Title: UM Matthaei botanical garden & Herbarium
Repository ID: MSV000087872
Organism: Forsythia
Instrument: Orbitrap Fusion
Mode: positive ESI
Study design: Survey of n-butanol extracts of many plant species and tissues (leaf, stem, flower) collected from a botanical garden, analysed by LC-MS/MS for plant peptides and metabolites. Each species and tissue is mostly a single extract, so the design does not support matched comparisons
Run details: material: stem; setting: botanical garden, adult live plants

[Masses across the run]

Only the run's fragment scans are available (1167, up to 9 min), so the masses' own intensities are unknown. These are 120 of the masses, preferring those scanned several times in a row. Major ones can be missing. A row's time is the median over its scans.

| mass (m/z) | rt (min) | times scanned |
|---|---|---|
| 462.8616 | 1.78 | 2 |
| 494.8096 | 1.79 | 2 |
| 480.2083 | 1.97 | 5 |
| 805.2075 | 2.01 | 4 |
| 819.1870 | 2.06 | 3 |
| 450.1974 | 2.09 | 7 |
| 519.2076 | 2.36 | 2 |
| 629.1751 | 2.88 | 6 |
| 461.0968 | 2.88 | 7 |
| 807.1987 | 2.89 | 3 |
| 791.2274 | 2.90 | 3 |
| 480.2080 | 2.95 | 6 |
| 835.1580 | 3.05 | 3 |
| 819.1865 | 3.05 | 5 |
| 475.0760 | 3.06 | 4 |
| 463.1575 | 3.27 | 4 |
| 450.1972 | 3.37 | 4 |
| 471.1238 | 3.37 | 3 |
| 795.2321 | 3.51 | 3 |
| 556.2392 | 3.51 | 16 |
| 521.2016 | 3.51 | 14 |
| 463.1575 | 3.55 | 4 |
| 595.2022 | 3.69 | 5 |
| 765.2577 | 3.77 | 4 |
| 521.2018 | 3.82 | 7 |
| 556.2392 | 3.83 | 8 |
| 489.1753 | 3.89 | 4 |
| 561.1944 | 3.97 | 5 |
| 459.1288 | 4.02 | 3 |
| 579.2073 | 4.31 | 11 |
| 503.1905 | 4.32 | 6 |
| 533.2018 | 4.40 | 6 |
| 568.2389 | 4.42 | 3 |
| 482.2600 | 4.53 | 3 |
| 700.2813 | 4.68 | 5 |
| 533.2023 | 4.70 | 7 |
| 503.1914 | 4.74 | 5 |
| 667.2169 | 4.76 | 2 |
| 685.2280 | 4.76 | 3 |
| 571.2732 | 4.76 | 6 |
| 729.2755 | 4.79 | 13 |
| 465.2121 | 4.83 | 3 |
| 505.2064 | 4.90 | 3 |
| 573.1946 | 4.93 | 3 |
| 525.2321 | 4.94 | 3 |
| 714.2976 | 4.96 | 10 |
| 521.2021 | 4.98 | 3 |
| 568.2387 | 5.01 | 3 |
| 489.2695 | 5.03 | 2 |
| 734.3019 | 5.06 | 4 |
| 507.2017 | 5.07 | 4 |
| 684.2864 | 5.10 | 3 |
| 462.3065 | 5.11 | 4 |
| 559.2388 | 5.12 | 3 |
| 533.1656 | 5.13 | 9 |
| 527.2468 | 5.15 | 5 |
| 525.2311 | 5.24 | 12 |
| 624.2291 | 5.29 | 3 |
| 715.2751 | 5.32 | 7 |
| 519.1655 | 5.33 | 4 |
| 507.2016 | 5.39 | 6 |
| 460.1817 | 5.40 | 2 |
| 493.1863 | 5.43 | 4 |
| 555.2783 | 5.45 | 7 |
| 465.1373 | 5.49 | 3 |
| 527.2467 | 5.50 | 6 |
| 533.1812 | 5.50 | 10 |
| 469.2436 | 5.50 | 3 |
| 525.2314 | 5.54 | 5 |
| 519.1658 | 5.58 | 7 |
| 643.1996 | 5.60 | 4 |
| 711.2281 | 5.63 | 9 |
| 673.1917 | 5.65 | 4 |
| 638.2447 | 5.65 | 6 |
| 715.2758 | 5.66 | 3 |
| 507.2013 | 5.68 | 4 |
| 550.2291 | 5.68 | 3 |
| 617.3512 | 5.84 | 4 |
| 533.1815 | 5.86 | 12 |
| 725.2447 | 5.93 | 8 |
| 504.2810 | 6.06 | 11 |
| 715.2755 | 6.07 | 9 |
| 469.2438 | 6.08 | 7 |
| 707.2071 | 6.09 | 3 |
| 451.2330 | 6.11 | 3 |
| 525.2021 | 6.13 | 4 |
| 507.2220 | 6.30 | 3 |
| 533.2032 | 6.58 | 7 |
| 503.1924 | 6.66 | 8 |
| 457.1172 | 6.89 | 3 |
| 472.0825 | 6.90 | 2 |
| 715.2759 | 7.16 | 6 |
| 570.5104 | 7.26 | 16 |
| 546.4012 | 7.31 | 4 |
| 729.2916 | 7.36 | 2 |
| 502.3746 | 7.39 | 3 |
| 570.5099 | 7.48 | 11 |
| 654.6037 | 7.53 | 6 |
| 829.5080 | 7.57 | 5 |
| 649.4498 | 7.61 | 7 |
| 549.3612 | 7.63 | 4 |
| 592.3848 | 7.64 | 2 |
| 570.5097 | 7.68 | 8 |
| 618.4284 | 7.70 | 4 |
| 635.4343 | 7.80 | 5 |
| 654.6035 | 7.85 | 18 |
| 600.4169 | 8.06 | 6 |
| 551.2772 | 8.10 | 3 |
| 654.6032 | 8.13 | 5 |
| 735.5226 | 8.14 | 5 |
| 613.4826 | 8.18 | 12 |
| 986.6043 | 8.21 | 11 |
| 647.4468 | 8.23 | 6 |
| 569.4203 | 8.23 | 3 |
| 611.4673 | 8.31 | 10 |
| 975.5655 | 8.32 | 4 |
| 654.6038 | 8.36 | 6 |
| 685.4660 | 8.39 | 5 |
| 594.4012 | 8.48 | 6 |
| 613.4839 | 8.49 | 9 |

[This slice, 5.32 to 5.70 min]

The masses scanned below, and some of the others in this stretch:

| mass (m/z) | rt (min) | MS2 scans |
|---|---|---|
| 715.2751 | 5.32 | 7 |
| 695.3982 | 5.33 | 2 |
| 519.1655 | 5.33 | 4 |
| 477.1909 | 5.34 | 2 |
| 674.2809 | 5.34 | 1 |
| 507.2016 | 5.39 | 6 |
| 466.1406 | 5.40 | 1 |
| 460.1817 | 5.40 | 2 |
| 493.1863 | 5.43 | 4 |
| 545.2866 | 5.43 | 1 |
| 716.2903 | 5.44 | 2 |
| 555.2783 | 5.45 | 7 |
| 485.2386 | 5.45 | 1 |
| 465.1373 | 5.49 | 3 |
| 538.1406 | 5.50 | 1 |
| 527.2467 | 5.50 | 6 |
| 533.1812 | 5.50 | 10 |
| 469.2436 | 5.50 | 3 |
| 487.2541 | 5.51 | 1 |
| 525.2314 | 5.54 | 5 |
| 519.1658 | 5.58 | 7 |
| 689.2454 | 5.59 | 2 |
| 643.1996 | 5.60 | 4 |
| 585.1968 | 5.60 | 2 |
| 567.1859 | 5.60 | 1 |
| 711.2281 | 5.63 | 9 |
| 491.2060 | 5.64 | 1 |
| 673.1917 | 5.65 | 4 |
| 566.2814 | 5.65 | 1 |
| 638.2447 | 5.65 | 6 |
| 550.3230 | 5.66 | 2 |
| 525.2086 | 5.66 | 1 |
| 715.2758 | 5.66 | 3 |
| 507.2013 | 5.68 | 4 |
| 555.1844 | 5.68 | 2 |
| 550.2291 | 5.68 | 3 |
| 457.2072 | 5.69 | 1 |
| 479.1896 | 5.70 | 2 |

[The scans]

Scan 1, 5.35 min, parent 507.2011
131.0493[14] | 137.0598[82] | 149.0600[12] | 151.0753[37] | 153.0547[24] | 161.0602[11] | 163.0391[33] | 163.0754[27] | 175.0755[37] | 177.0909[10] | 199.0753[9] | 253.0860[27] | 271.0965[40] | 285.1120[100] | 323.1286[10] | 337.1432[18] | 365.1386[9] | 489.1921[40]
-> The ion is C29H31O8+. Possibly formed in the source. (p = 1.00).
Peak formulas, by exact mass:
131.0493 = C9H7O+
137.0598 = C8H9O2+
149.0600 = C9H9O2+
151.0753 = C9H11O2+
153.0547 = C8H9O3+
161.0602 = C10H9O2+
163.0391 = C9H7O3+
163.0754 = C10H11O2+
175.0755 = C11H11O2+
177.0909 = C11H13O2+
199.0753 = C13H11O2+
253.0860 = C16H13O3+
271.0965 = C16H15O4+
285.1120 = C17H17O4+
323.1286 = C20H19O4+
337.1432 = C21H21O4+
365.1386 = C22H21O5+
489.1921 = C29H29O7+ loss of H2O

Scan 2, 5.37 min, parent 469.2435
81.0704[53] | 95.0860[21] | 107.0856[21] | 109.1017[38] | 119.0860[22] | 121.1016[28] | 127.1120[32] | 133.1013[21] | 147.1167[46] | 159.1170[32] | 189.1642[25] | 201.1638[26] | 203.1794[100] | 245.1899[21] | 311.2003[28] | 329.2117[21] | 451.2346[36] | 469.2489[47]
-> Best ion formula, uncertain: C24H37O9+. (p = 0.86).
Peak formulas, by exact mass:
81.0704 = C6H9+
95.0860 = C7H11+
107.0856 = C8H11+
109.1017 = C8H13+
119.0860 = C9H11+
121.1016 = C9H13+
127.1120 = C8H15O+
133.1013 = C10H13+
147.1167 = C11H15+
159.1170 = C12H15+
189.1642 = C14H21+
201.1638 = C15H21+
203.1794 = C15H23+
245.1899 = C17H25O+
311.2003 = C21H27O2+
329.2117 = C21H29O3+
451.2346 = C24H35O8+ loss of H2O
469.2489 = C24H37O9+ precursor

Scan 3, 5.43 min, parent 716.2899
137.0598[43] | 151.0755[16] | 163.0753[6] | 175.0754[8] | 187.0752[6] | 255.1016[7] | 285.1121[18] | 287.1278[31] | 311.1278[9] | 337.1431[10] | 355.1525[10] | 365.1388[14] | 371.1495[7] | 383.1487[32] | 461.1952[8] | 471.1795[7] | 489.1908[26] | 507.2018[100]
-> Likely formula C36H42O14 ([M+NH4]+, ion C36H46NO14+). (p = 0.99).
Peak formulas, by exact mass:
137.0598 = C8H9O2+
151.0755 = C9H11O2+
163.0753 = C10H11O2+
175.0754 = C11H11O2+
187.0752 = C12H11O2+
255.1016 = C16H15O3+
285.1121 = C17H17O4+
287.1278 = C17H19O4+
311.1278 = C19H19O4+
337.1431 = C21H21O4+
355.1525 = C21H23O5+
365.1388 = C22H21O5+
371.1495 = C21H23O6+
383.1487 = C22H23O6+
461.1952 = C28H29O6+
489.1908 = C29H29O7+
507.2018 = C29H31O8+

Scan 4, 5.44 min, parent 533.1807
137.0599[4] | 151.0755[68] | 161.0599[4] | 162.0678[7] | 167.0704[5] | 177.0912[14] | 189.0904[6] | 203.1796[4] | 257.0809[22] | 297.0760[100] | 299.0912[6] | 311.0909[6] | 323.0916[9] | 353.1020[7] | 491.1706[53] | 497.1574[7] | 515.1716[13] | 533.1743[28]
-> Likely formula C30H28O9 ([M+H]+, ion C30H29O9+). (p = 0.85).
Peak formulas, by exact mass:
137.0599 = C8H9O2+
151.0755 = C9H11O2+
161.0599 = C10H9O2+
167.0704 = C9H11O3+
177.0912 = C11H13O2+
189.0904 = C12H13O2+
257.0809 = C15H13O4+
297.0760 = C17H13O5+
299.0912 = C17H15O5+
311.0909 = C18H15O5+
323.0916 = C19H15O5+
353.1020 = C20H17O6+
491.1706 = C28H27O8+ loss of C2H2O
497.1574 = C30H25O7+ loss of 2 H2O
515.1716 = C30H27O8+ loss of H2O

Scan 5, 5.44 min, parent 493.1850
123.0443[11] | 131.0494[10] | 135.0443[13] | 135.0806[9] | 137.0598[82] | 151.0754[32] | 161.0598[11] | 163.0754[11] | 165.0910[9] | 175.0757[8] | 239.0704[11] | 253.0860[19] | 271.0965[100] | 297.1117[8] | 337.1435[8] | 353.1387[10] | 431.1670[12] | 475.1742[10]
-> The ion is C28H29O8+. (p = 0.96).
Peak formulas, by exact mass:
123.0443 = C7H7O2+
131.0494 = C9H7O+
135.0443 = C8H7O2+
135.0806 = C9H11O+
137.0598 = C8H9O2+
151.0754 = C9H11O2+
161.0598 = C10H9O2+
163.0754 = C10H11O2+
165.0910 = C10H13O2+
175.0757 = C11H11O2+
239.0704 = C15H11O3+
253.0860 = C16H13O3+
271.0965 = C16H15O4+
297.1117 = C18H17O4+
337.1435 = C21H21O4+
353.1387 = C21H21O5+
475.1742 = C28H27O7+ loss of H2O

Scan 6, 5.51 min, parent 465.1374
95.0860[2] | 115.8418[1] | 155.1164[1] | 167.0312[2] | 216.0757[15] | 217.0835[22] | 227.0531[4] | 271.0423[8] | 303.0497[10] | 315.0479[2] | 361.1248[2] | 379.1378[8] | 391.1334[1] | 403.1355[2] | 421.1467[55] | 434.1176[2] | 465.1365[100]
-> Likely formula C20H26O11 ([M+Na]+, ion C20H26NaO11+). (p = 0.95).
Chance of each structure for C20H26O11 [M+Na]+:
CC=Cc1cc(OC)c(OC2OC(COC(=O)CC(=O)O)C(O)C(O)C2O)c(OC)c1 (in silico): 0.18
something else: 0.82
Peak formulas, by exact mass:
216.0757 = C11H13NaO3+•
217.0835 = C11H14NaO3+
227.0531 = C8H12NaO6+
271.0423 = C9H12NaO8+
379.1378 = C17H24NaO8+ loss of C3H2O3
421.1467 = C19H26NaO9+ loss of CO2
465.1365 = C20H26NaO11+ precursor

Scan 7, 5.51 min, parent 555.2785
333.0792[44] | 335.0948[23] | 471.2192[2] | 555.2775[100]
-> Likely formula C26H44O11 ([M+Na]+, ion C26H44NaO11+). (p = 0.99). Likely class: Prenol lipids.
Peak formulas, by exact mass:
333.0792 = C11H18NaO10+
335.0948 = C11H20NaO10+
471.2192 = C21H36NaO10+ loss of C5H8O
555.2775 = C26H44NaO11+ precursor

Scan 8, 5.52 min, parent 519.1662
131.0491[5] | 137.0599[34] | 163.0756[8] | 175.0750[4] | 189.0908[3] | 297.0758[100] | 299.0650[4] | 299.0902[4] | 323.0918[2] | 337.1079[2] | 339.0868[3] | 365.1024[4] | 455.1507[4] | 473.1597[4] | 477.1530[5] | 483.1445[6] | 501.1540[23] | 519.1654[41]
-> Likely formula C29H26O9 ([M+H]+, ion C29H27O9+). (p = 0.98).
Peak formulas, by exact mass:
131.0491 = C9H7O+
137.0599 = C8H9O2+
163.0756 = C10H11O2+
175.0750 = C11H11O2+
297.0758 = C17H13O5+
299.0902 = C17H15O5+
455.1507 = C28H23O6+ loss of CH2O2 + H2O
473.1597 = C28H25O7+ loss of CH2O2
477.1530 = C27H25O8+ loss of C2H2O
483.1445 = C29H23O7+ loss of 2 H2O
501.1540 = C29H25O8+ loss of H2O
519.1654 = C29H27O9+ precursor

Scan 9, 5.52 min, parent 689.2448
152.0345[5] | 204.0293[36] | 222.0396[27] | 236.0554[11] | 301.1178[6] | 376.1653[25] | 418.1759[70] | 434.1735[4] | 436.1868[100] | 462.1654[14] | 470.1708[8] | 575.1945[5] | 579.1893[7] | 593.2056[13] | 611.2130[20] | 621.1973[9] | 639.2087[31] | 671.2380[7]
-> Likely formula C35H36N4O11 ([M+H]+, ion C35H37N4O11+). (p = 0.96). Likely class: Tetrapyrroles and derivatives.
Peak formulas, by exact mass:
152.0345 = C7H6NO3+
204.0293 = C10H6NO4+
222.0396 = C10H8NO5+
236.0554 = C11H10NO5+
301.1178 = C16H17N2O4+
376.1653 = C22H22N3O3+
418.1759 = C24H24N3O4+
436.1868 = C24H26N3O5+
462.1654 = C25H24N3O6+
470.1708 = C27H24N3O5+
593.2056 = C33H29N4O7+
611.2130 = C33H31N4O8+ loss of C2H6O3
621.1973 = C34H29N4O8+
639.2087 = C34H31N4O9+
671.2380 = C35H35N4O10+ loss of H2O

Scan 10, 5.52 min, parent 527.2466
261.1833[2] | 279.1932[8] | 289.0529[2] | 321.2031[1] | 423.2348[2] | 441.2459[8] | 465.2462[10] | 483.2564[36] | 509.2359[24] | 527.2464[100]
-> Likely formula C24H40O11 ([M+Na]+, ion C24H40NaO11+). (p = 0.74).
Peak formulas, by exact mass:
261.1833 = C15H26NaO2+
279.1932 = C15H28NaO3+
289.0529 = C9H14NaO9+
423.2348 = C21H36NaO7+
441.2459 = C21H38NaO8+ loss of C3H2O3
465.2462 = C23H38NaO8+ loss of CH2O3
483.2564 = C23H40NaO9+ loss of CO2
509.2359 = C24H38NaO10+ loss of H2O
527.2464 = C24H40NaO11+ precursor

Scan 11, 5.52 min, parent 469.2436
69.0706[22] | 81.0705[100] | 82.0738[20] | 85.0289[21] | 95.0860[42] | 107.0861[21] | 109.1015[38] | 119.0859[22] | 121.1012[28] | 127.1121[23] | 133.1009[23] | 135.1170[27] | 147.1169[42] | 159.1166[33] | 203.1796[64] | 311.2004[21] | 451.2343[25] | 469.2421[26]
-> Best ion formula, uncertain: C24H37O9+. (p = 0.86).
Peak formulas, by exact mass:
69.0706 = C5H9+
81.0705 = C6H9+
85.0289 = C4H5O2+
95.0860 = C7H11+
107.0861 = C8H11+
109.1015 = C8H13+
119.0859 = C9H11+
121.1012 = C9H13+
127.1121 = C8H15O+
133.1009 = C10H13+
135.1170 = C10H15+
147.1169 = C11H15+
159.1166 = C12H15+
203.1796 = C15H23+
311.2004 = C21H27O2+
451.2343 = C24H35O8+ loss of H2O
469.2421 = C24H37O9+ precursor

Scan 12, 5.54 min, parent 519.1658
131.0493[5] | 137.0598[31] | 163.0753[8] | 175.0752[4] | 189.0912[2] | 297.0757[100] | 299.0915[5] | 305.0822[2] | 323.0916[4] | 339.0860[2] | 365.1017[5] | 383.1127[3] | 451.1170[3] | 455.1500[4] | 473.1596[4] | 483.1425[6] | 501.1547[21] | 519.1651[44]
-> Likely formula C29H26O9 ([M+H]+, ion C29H27O9+). (p = 0.98).
Peak formulas, by exact mass:
131.0493 = C9H7O+
137.0598 = C8H9O2+
163.0753 = C10H11O2+
175.0752 = C11H11O2+
297.0757 = C17H13O5+
299.0915 = C17H15O5+
365.1017 = C21H17O6+
473.1596 = C28H25O7+ loss of CH2O2
483.1425 = C29H23O7+ loss of 2 H2O
501.1547 = C29H25O8+ loss of H2O
519.1651 = C29H27O9+ precursor

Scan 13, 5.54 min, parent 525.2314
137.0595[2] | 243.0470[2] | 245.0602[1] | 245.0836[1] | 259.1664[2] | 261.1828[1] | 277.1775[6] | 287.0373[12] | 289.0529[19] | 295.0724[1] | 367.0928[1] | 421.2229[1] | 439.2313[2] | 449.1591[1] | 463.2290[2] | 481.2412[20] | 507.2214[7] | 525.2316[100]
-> Likely formula C24H38O11 ([M+Na]+, ion C24H38NaO11+). (p = 0.91).
Peak formulas, by exact mass:
137.0595 = C8H9O2+
243.0470 = C8H12NaO7+
245.0602 = C17H9O2+
259.1664 = C15H24NaO2+
261.1828 = C15H26NaO2+
277.1775 = C15H26NaO3+
287.0373 = C9H12NaO9+
289.0529 = C9H14NaO9+
439.2313 = C21H36NaO8+ loss of C3H2O3
463.2290 = C23H36NaO8+ loss of CH2O3
481.2412 = C23H38NaO9+ loss of CO2
507.2214 = C24H36NaO10+ loss of H2O
525.2316 = C24H38NaO11+ precursor

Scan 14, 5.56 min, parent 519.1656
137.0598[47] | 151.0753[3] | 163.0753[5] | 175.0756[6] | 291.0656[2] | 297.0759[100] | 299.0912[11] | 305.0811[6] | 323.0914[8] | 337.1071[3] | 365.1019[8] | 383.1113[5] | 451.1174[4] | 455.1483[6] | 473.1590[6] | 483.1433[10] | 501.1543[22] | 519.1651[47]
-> Likely formula C29H26O9 ([M+H]+, ion C29H27O9+). (p = 0.98).
Peak formulas, by exact mass:
137.0598 = C8H9O2+
163.0753 = C10H11O2+
175.0756 = C11H11O2+
297.0759 = C17H13O5+
299.0912 = C17H15O5+
305.0811 = C19H13O4+
323.0914 = C19H15O5+
365.1019 = C21H17O6+
383.1113 = C21H19O7+
451.1174 = C28H19O6+
455.1483 = C28H23O6+ loss of CH2O2 + H2O
473.1590 = C28H25O7+ loss of CH2O2
483.1433 = C29H23O7+ loss of 2 H2O
501.1543 = C29H25O8+ loss of H2O
519.1651 = C29H27O9+ precursor

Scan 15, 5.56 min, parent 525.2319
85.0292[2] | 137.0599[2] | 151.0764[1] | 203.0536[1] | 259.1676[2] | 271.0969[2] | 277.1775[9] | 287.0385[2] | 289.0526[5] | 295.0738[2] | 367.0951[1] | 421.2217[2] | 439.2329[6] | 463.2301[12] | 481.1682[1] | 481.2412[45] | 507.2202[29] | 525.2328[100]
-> Likely formula C24H38O11 ([M+Na]+, ion C24H38NaO11+). (p = 0.93).
Peak formulas, by exact mass:
137.0599 = C8H9O2+
259.1676 = C15H24NaO2+
271.0969 = C16H15O4+
277.1775 = C15H26NaO3+
289.0526 = C9H14NaO9+
439.2329 = C23H35O8+ loss of CH3NaO3
463.2301 = C23H36NaO8+ loss of CH2O3
481.2412 = C23H38NaO9+ loss of CO2
507.2202 = C24H36NaO10+ loss of H2O
525.2328 = C24H38NaO11+ precursor

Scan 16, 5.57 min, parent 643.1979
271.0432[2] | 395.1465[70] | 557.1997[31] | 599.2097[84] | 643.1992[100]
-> Likely formula C30H36O14 ([M+Na]+, ion C30H36NaO14+). (p = 0.99).
Chance of each structure for C30H36O14 [M+Na]+:
COc1ccc(CC2COC(=O)C2Cc2ccc(OC3OC(COC(=O)CC(=O)O)C(O)C(O)C3O)c(OC)c2)cc1OC (in silico): 0.07
COc1ccc(CC2C(=O)OCC2Cc2ccc(OC3OC(COC(=O)CC(=O)O)C(O)C(O)C3O)c(OC)c2)cc1OC (in silico): 0.04
something else: 0.89
Peak formulas, by exact mass:
395.1465 = C21H24NaO6+
557.1997 = C27H34NaO11+ loss of C3H2O3
599.2097 = C29H36NaO12+ loss of CO2
643.1992 = C30H36NaO14+ precursor

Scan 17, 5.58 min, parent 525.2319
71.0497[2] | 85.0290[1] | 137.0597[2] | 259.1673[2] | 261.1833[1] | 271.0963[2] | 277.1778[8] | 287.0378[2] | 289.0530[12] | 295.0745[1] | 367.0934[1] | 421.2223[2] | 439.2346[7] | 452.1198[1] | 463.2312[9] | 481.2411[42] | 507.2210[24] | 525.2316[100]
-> Likely formula C24H38O11 ([M+Na]+, ion C24H38NaO11+). (p = 0.96).
Peak formulas, by exact mass:
137.0597 = C8H9O2+
259.1673 = C15H24NaO2+
271.0963 = C16H15O4+
277.1778 = C15H26NaO3+
287.0378 = C9H12NaO9+
289.0530 = C9H14NaO9+
421.2223 = C23H33O7+
439.2346 = C23H35O8+ loss of CH3NaO3
463.2312 = C23H36NaO8+ loss of CH2O3
481.2411 = C23H38NaO9+ loss of CO2
507.2210 = C24H36NaO10+ loss of H2O
525.2316 = C24H38NaO11+ precursor

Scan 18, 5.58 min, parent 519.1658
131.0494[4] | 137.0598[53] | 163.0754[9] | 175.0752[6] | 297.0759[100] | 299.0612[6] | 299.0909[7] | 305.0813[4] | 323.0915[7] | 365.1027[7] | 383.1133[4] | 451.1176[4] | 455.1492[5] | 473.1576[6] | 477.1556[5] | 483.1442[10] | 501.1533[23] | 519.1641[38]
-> The ion is C29H27O9+. (p = 1.00).
Peak formulas, by exact mass:
131.0494 = C9H7O+
137.0598 = C8H9O2+
163.0754 = C10H11O2+
175.0752 = C11H11O2+
297.0759 = C17H13O5+
299.0909 = C17H15O5+
305.0813 = C19H13O4+
323.0915 = C19H15O5+
365.1027 = C21H17O6+
383.1133 = C21H19O7+
455.1492 = C28H23O6+ loss of CH2O2 + H2O
473.1576 = C28H25O7+ loss of CH2O2
477.1556 = C27H25O8+ loss of C2H2O
483.1442 = C29H23O7+ loss of 2 H2O
501.1533 = C29H25O8+ loss of H2O
519.1641 = C29H27O9+ precursor

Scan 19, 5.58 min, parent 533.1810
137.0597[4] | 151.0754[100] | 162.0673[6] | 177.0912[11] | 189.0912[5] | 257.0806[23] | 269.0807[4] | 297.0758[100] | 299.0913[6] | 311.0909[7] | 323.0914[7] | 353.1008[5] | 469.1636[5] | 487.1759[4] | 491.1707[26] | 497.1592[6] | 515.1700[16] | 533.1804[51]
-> Likely formula C30H28O9 ([M+H]+, ion C30H29O9+). (p = 0.85).
Peak formulas, by exact mass:
137.0597 = C8H9O2+
151.0754 = C9H11O2+
177.0912 = C11H13O2+
189.0912 = C12H13O2+
257.0806 = C15H13O4+
297.0758 = C17H13O5+
299.0913 = C17H15O5+
311.0909 = C18H15O5+
323.0914 = C19H15O5+
353.1008 = C20H17O6+
469.1636 = C29H25O6+ loss of CH2O2 + H2O
487.1759 = C29H27O7+ loss of CH2O2
491.1707 = C28H27O8+ loss of C2H2O
497.1592 = C30H25O7+ loss of 2 H2O
515.1700 = C30H27O8+ loss of H2O
533.1804 = C30H29O9+ precursor

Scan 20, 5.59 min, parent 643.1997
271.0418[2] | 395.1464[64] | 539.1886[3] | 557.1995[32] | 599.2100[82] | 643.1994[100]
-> Likely formula C30H36O14 ([M+Na]+, ion C30H36NaO14+). (p = 0.99).
Chance of each structure for C30H36O14 [M+Na]+:
COc1ccc(CC2COC(=O)C2Cc2ccc(OC3OC(COC(=O)CC(=O)O)C(O)C(O)C3O)c(OC)c2)cc1OC (in silico): 0.07
COc1ccc(CC2C(=O)OCC2Cc2ccc(OC3OC(COC(=O)CC(=O)O)C(O)C(O)C3O)c(OC)c2)cc1OC (in silico): 0.04
something else: 0.89
Peak formulas, by exact mass:
395.1464 = C21H24NaO6+
557.1995 = C27H34NaO11+ loss of C3H2O3
599.2100 = C29H36NaO12+ loss of CO2
643.1994 = C30H36NaO14+ precursor

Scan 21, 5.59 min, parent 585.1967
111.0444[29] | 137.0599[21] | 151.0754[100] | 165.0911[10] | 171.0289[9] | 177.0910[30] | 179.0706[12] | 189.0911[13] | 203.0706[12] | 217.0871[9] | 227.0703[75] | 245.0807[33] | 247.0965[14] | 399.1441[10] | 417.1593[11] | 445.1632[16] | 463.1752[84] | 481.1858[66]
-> The ion is C30H33O12+. (p = 0.96).
Peak formulas, by exact mass:
111.0444 = C6H7O2+
137.0599 = C8H9O2+
151.0754 = C9H11O2+
165.0911 = C10H13O2+
171.0289 = C7H7O5+
177.0910 = C11H13O2+
179.0706 = C10H11O3+
189.0911 = C12H13O2+
203.0706 = C12H11O3+
217.0871 = C13H13O3+
227.0703 = C14H11O3+
245.0807 = C14H13O4+
247.0965 = C14H15O4+
399.1441 = C22H23O7+
445.1632 = C27H25O6+
463.1752 = C27H27O7+
481.1858 = C27H29O8+

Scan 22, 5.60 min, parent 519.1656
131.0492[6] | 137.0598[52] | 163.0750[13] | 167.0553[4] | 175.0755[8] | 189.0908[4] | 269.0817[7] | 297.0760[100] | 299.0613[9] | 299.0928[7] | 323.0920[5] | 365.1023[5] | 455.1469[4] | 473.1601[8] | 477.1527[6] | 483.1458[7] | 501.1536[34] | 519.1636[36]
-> Likely formula C29H26O9 ([M+H]+, ion C29H27O9+). (p = 0.97).
Peak formulas, by exact mass:
131.0492 = C9H7O+
137.0598 = C8H9O2+
163.0750 = C10H11O2+
167.0553 = C5H11O6+
175.0755 = C11H11O2+
269.0817 = C16H13O4+
297.0760 = C17H13O5+
299.0928 = C17H15O5+
323.0920 = C19H15O5+
365.1023 = C21H17O6+
455.1469 = C28H23O6+ loss of CH2O2 + H2O
473.1601 = C28H25O7+ loss of CH2O2
477.1527 = C27H25O8+ loss of C2H2O
483.1458 = C29H23O7+ loss of 2 H2O
501.1536 = C29H25O8+ loss of H2O
519.1636 = C29H27O9+ precursor

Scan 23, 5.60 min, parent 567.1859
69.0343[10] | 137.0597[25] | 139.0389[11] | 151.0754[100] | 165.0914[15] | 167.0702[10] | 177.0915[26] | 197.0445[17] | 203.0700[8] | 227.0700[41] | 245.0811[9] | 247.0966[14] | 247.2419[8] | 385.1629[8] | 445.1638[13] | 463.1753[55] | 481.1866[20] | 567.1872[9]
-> The ion is C30H31O11+. Another ion of the same compound would help confirm this. (p = 0.94).
Peak formulas, by exact mass:
69.0343 = C4H5O+
137.0597 = C8H9O2+
139.0389 = C7H7O3+
151.0754 = C9H11O2+
165.0914 = C10H13O2+
167.0702 = C9H11O3+
177.0915 = C11H13O2+
197.0445 = C9H9O5+
203.0700 = C12H11O3+
227.0700 = C14H11O3+
245.0811 = C14H13O4+
247.0966 = C14H15O4+
385.1629 = C22H25O6+
445.1638 = C27H25O6+
463.1753 = C27H27O7+
481.1866 = C27H29O8+ loss of C3H2O3
567.1872 = C30H31O11+ precursor

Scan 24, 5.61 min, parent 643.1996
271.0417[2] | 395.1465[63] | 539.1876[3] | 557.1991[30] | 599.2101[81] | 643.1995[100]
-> Likely formula C30H36O14 ([M+Na]+, ion C30H36NaO14+). (p = 0.99).
Chance of each structure for C30H36O14 [M+Na]+:
COc1ccc(CC2COC(=O)C2Cc2ccc(OC3OC(COC(=O)CC(=O)O)C(O)C(O)C3O)c(OC)c2)cc1OC (in silico): 0.07
COc1ccc(CC2C(=O)OCC2Cc2ccc(OC3OC(COC(=O)CC(=O)O)C(O)C(O)C3O)c(OC)c2)cc1OC (in silico): 0.04
something else: 0.89
Peak formulas, by exact mass:
395.1465 = C21H24NaO6+
557.1991 = C27H34NaO11+ loss of C3H2O3
599.2101 = C29H36NaO12+ loss of CO2
643.1995 = C30H36NaO14+ precursor

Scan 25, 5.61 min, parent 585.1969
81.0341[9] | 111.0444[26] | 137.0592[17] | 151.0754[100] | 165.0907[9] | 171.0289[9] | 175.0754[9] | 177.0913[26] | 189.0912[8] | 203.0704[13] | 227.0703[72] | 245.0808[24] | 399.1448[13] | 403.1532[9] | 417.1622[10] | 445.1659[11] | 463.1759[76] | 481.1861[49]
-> The ion is C30H33O12+. (p = 0.96).
Peak formulas, by exact mass:
81.0341 = C5H5O+
111.0444 = C6H7O2+
137.0592 = C8H9O2+
151.0754 = C9H11O2+
165.0907 = C10H13O2+
171.0289 = C7H7O5+
175.0754 = C11H11O2+
177.0913 = C11H13O2+
189.0912 = C12H13O2+
203.0704 = C12H11O3+
227.0703 = C14H11O3+
245.0808 = C14H13O4+
399.1448 = C22H23O7+
403.1532 = C25H23O5+
445.1659 = C27H25O6+
463.1759 = C27H27O7+
481.1861 = C27H29O8+

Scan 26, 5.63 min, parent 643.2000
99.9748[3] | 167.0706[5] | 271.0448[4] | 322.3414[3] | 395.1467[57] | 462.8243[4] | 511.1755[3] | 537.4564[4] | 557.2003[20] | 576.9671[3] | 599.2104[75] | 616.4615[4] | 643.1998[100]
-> Likely formula C30H36O14 ([M+Na]+, ion C30H36NaO14+). (p = 0.97).
Chance of each structure for C30H36O14 [M+Na]+:
COc1ccc(CC2COC(=O)C2Cc2ccc(OC3OC(COC(=O)CC(=O)O)C(O)C(O)C3O)c(OC)c2)cc1OC (in silico): 0.07
COc1ccc(CC2C(=O)OCC2Cc2ccc(OC3OC(COC(=O)CC(=O)O)C(O)C(O)C3O)c(OC)c2)cc1OC (in silico): 0.04
something else: 0.89
Peak formulas, by exact mass:
167.0706 = C9H11O3+
271.0448 = C11H11O8+
395.1467 = C21H24NaO6+
557.2003 = C27H34NaO11+ loss of C3H2O3
599.2104 = C29H36NaO12+ loss of CO2
643.1998 = C30H36NaO14+ precursor

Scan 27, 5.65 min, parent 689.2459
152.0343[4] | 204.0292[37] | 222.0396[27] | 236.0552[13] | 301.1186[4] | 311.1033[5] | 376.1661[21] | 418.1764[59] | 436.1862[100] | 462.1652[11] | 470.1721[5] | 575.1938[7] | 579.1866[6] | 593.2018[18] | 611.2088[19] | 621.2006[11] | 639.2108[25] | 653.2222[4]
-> Likely formula C35H36N4O11 ([M+H]+, ion C35H37N4O11+). (p = 0.96). Likely class: Tetrapyrroles and derivatives.
Peak formulas, by exact mass:
152.0343 = C7H6NO3+
204.0292 = C10H6NO4+
222.0396 = C10H8NO5+
236.0552 = C11H10NO5+
311.1033 = C17H15N2O4+
376.1661 = C22H22N3O3+
418.1764 = C24H24N3O4+
436.1862 = C24H26N3O5+
462.1652 = C25H24N3O6+
470.1721 = C27H24N3O5+
611.2088 = C30H33N3O11+•
621.2006 = C34H29N4O8+
639.2108 = C34H31N4O9+

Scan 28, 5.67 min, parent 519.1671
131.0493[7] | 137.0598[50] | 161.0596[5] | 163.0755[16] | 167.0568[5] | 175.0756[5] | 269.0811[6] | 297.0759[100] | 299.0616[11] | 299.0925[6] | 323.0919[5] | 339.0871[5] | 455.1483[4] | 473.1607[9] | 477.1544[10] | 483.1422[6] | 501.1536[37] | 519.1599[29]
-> Likely formula C29H26O9 ([M+H]+, ion C29H27O9+). (p = 0.97).
Peak formulas, by exact mass:
131.0493 = C9H7O+
137.0598 = C8H9O2+
161.0596 = C10H9O2+
163.0755 = C10H11O2+
175.0756 = C11H11O2+
269.0811 = C16H13O4+
297.0759 = C17H13O5+
299.0925 = C17H15O5+
323.0919 = C19H15O5+
339.0871 = C19H15O6+
455.1483 = C28H23O6+ loss of CH2O2 + H2O
473.1607 = C28H25O7+ loss of CH2O2
477.1544 = C27H25O8+ loss of C2H2O
483.1422 = C29H23O7+ loss of 2 H2O
501.1536 = C29H25O8+ loss of H2O
519.1599 = C29H27O9+ precursor

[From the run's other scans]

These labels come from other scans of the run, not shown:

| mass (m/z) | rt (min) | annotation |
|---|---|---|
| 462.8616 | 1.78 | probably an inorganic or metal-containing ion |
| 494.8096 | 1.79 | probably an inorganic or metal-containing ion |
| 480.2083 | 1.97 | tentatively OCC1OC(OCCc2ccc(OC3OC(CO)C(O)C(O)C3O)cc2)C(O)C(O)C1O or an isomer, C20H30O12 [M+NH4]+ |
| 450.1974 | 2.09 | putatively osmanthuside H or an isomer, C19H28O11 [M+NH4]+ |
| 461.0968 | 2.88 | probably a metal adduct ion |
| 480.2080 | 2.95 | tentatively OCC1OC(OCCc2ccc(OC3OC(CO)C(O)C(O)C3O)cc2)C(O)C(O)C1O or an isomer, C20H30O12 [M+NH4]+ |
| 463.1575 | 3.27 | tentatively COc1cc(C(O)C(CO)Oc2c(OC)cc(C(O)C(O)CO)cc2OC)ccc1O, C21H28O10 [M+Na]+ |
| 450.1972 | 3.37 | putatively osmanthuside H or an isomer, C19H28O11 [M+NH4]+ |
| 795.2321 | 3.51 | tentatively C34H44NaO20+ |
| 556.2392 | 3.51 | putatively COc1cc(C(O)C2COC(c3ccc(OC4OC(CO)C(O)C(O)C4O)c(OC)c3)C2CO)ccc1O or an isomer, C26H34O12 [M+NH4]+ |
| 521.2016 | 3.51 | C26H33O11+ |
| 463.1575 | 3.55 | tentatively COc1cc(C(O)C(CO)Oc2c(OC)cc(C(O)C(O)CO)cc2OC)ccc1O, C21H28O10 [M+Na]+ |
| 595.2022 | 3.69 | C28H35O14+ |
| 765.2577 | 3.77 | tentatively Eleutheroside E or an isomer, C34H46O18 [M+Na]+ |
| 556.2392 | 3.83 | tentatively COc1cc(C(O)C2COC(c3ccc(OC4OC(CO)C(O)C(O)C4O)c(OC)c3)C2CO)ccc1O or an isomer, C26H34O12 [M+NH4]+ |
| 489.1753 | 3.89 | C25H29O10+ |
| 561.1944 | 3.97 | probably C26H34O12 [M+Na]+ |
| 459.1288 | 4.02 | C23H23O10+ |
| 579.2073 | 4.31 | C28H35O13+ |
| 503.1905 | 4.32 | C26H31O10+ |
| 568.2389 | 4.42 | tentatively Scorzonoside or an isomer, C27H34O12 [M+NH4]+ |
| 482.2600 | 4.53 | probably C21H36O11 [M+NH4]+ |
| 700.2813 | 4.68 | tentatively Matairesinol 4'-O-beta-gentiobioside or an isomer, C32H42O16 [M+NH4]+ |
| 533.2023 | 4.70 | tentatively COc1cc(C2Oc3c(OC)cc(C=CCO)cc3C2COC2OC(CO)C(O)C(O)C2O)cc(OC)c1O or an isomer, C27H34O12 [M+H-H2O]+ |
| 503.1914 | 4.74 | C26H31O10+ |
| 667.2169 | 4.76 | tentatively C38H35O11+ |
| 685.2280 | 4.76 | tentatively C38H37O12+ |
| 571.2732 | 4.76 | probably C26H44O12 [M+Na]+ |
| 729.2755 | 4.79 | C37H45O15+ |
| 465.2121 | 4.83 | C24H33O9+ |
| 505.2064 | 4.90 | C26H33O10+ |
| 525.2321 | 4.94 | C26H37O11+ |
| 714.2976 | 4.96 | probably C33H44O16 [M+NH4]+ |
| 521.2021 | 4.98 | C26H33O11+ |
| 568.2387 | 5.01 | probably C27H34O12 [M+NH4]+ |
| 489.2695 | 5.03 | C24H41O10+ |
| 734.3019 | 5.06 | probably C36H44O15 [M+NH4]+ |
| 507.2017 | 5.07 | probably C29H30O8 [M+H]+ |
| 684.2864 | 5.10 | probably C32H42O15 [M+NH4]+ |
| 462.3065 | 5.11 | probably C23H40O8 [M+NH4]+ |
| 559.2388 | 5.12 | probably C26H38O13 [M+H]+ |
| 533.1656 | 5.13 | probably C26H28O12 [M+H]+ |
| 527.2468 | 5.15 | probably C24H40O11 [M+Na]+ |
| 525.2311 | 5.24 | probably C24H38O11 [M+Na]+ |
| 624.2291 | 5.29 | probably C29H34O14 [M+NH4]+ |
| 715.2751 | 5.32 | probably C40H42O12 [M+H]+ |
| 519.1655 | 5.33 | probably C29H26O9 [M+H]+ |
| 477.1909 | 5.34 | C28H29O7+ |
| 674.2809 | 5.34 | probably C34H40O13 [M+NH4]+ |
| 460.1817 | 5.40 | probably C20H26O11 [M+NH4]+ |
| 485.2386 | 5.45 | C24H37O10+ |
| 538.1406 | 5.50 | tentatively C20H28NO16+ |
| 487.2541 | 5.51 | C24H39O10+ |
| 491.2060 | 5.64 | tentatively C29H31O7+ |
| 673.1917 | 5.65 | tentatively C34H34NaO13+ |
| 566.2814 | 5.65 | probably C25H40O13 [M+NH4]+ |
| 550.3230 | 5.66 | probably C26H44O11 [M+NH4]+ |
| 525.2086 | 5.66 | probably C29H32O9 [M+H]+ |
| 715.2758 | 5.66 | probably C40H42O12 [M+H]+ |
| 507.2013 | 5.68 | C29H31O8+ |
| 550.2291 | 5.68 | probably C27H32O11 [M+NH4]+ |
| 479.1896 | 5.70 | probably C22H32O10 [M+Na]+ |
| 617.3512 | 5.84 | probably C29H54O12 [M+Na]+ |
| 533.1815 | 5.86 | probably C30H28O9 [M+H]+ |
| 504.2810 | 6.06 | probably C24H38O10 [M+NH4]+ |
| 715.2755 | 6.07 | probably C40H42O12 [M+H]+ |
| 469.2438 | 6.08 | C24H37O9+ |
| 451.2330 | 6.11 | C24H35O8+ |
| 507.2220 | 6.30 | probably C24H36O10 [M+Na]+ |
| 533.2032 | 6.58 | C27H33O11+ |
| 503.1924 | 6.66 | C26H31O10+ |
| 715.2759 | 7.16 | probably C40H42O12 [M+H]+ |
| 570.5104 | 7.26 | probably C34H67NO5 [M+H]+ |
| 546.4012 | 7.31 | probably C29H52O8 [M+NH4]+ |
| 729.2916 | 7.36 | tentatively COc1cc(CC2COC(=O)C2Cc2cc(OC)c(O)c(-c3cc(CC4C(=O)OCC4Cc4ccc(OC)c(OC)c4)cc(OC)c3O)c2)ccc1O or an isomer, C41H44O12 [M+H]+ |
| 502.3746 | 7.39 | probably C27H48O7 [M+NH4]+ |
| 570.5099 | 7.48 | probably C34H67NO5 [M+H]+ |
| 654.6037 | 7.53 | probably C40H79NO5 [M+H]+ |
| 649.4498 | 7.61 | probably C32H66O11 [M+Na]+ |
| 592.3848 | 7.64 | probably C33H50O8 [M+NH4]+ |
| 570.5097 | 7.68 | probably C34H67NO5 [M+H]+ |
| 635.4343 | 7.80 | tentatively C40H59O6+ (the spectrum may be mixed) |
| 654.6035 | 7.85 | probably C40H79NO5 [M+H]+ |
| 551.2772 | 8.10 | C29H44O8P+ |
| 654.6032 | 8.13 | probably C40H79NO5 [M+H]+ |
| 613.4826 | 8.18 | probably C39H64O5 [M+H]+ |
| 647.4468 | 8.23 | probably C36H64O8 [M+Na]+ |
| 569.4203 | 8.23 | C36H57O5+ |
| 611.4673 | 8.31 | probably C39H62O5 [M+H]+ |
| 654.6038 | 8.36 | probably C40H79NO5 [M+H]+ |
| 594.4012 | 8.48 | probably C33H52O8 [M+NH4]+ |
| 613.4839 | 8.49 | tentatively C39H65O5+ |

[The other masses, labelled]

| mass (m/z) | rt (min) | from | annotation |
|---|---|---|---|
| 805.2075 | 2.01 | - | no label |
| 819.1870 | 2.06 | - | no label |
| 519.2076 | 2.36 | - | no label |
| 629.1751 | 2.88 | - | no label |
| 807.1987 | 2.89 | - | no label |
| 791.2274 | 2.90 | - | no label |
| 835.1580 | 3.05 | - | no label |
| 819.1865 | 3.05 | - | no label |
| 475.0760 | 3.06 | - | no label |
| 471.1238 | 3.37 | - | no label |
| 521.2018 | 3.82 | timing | probably [M+H-H2O]+ of the molecule that gives 556.2392 (C26H34O12) |
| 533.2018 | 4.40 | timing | probably [M+H-H2O]+ of the molecule that gives 568.2389 (tentatively Scorzonoside or an isomer) |
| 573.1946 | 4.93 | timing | probably [M+Na]+ of the molecule that gives 568.2387 (C27H34O12) |
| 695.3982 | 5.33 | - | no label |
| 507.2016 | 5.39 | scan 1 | C29H31O8+ |
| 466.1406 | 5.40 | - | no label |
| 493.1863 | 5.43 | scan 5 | C28H29O8+ |
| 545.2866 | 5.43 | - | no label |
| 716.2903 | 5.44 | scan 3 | probably C36H42O14 [M+NH4]+ |
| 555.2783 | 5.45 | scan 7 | probably C26H44O11 [M+Na]+ |
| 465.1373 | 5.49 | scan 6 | probably C20H26O11 [M+Na]+ |
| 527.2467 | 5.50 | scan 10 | probably C24H40O11 [M+Na]+ |
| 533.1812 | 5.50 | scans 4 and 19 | probably C30H28O9 [M+H]+ |
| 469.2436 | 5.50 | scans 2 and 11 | tentatively C24H37O9+ |
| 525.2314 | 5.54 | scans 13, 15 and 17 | probably C24H38O11 [M+Na]+ |
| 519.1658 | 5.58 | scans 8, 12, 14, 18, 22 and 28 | probably C29H26O9 [M+H]+ |
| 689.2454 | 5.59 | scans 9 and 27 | probably C35H36N4O11 [M+H]+ |
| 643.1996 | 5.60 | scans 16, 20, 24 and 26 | probably C30H36O14 [M+Na]+ |
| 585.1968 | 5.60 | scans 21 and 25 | C30H33O12+ |
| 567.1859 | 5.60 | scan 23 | probably C30H31O11+ |
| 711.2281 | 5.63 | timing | probably [M+Na]+ of the molecule that gives 689.2454 (C35H36N4O11) |
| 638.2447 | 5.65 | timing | probably [M+NH4]+ of the molecule that gives 643.1996 (C30H36O14) |
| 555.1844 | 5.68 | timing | probably [M+Na]+ of the molecule that gives 550.2291 (C27H32O11) |
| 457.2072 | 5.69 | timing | probably [M+H]+ of the molecule that gives 479.1896 (C22H32O10) |
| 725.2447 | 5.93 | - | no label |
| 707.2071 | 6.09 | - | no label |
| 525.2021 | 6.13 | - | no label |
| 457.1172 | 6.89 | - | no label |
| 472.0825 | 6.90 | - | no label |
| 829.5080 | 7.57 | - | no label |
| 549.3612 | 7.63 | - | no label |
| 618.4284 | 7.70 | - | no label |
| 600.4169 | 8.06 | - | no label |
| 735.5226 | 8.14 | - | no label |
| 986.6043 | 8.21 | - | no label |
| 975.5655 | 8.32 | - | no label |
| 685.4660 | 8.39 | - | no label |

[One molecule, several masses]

- At 3.83 min, 2 masses probably come from one molecule, tentatively COc1cc(C(O)C2COC(c3ccc(OC4OC(CO)C(O)C(O)C4O)c(OC)c3)C2CO)ccc1O or an isomer (C26H34O12): 556.2392 [M+NH4]+ and 521.2018 [M+H-H2O]+.
- At 4.42 min, 2 masses probably come from one molecule, tentatively Scorzonoside or an isomer (C27H34O12): 568.2389 [M+NH4]+ and 533.2018 [M+H-H2O]+.
- At 5.01 min, 2 masses probably come from one molecule, C27H34O12: 568.2387 [M+NH4]+ and 573.1946 [M+Na]+.
- At 5.59 min, 2 masses probably come from one molecule, C35H36N4O11: 689.2454 [M+H]+ and 711.2281 [M+Na]+.
- At 5.60 min, 2 masses probably come from one molecule, C30H36O14: 643.1996 [M+Na]+ and 638.2447 [M+NH4]+.
- At 5.68 min, 2 masses probably come from one molecule, C27H32O11: 550.2291 [M+NH4]+ and 555.1844 [M+Na]+.
- At 5.70 min, 2 masses probably come from one molecule, C22H32O10: 479.1896 [M+Na]+ and 457.2072 [M+H]+.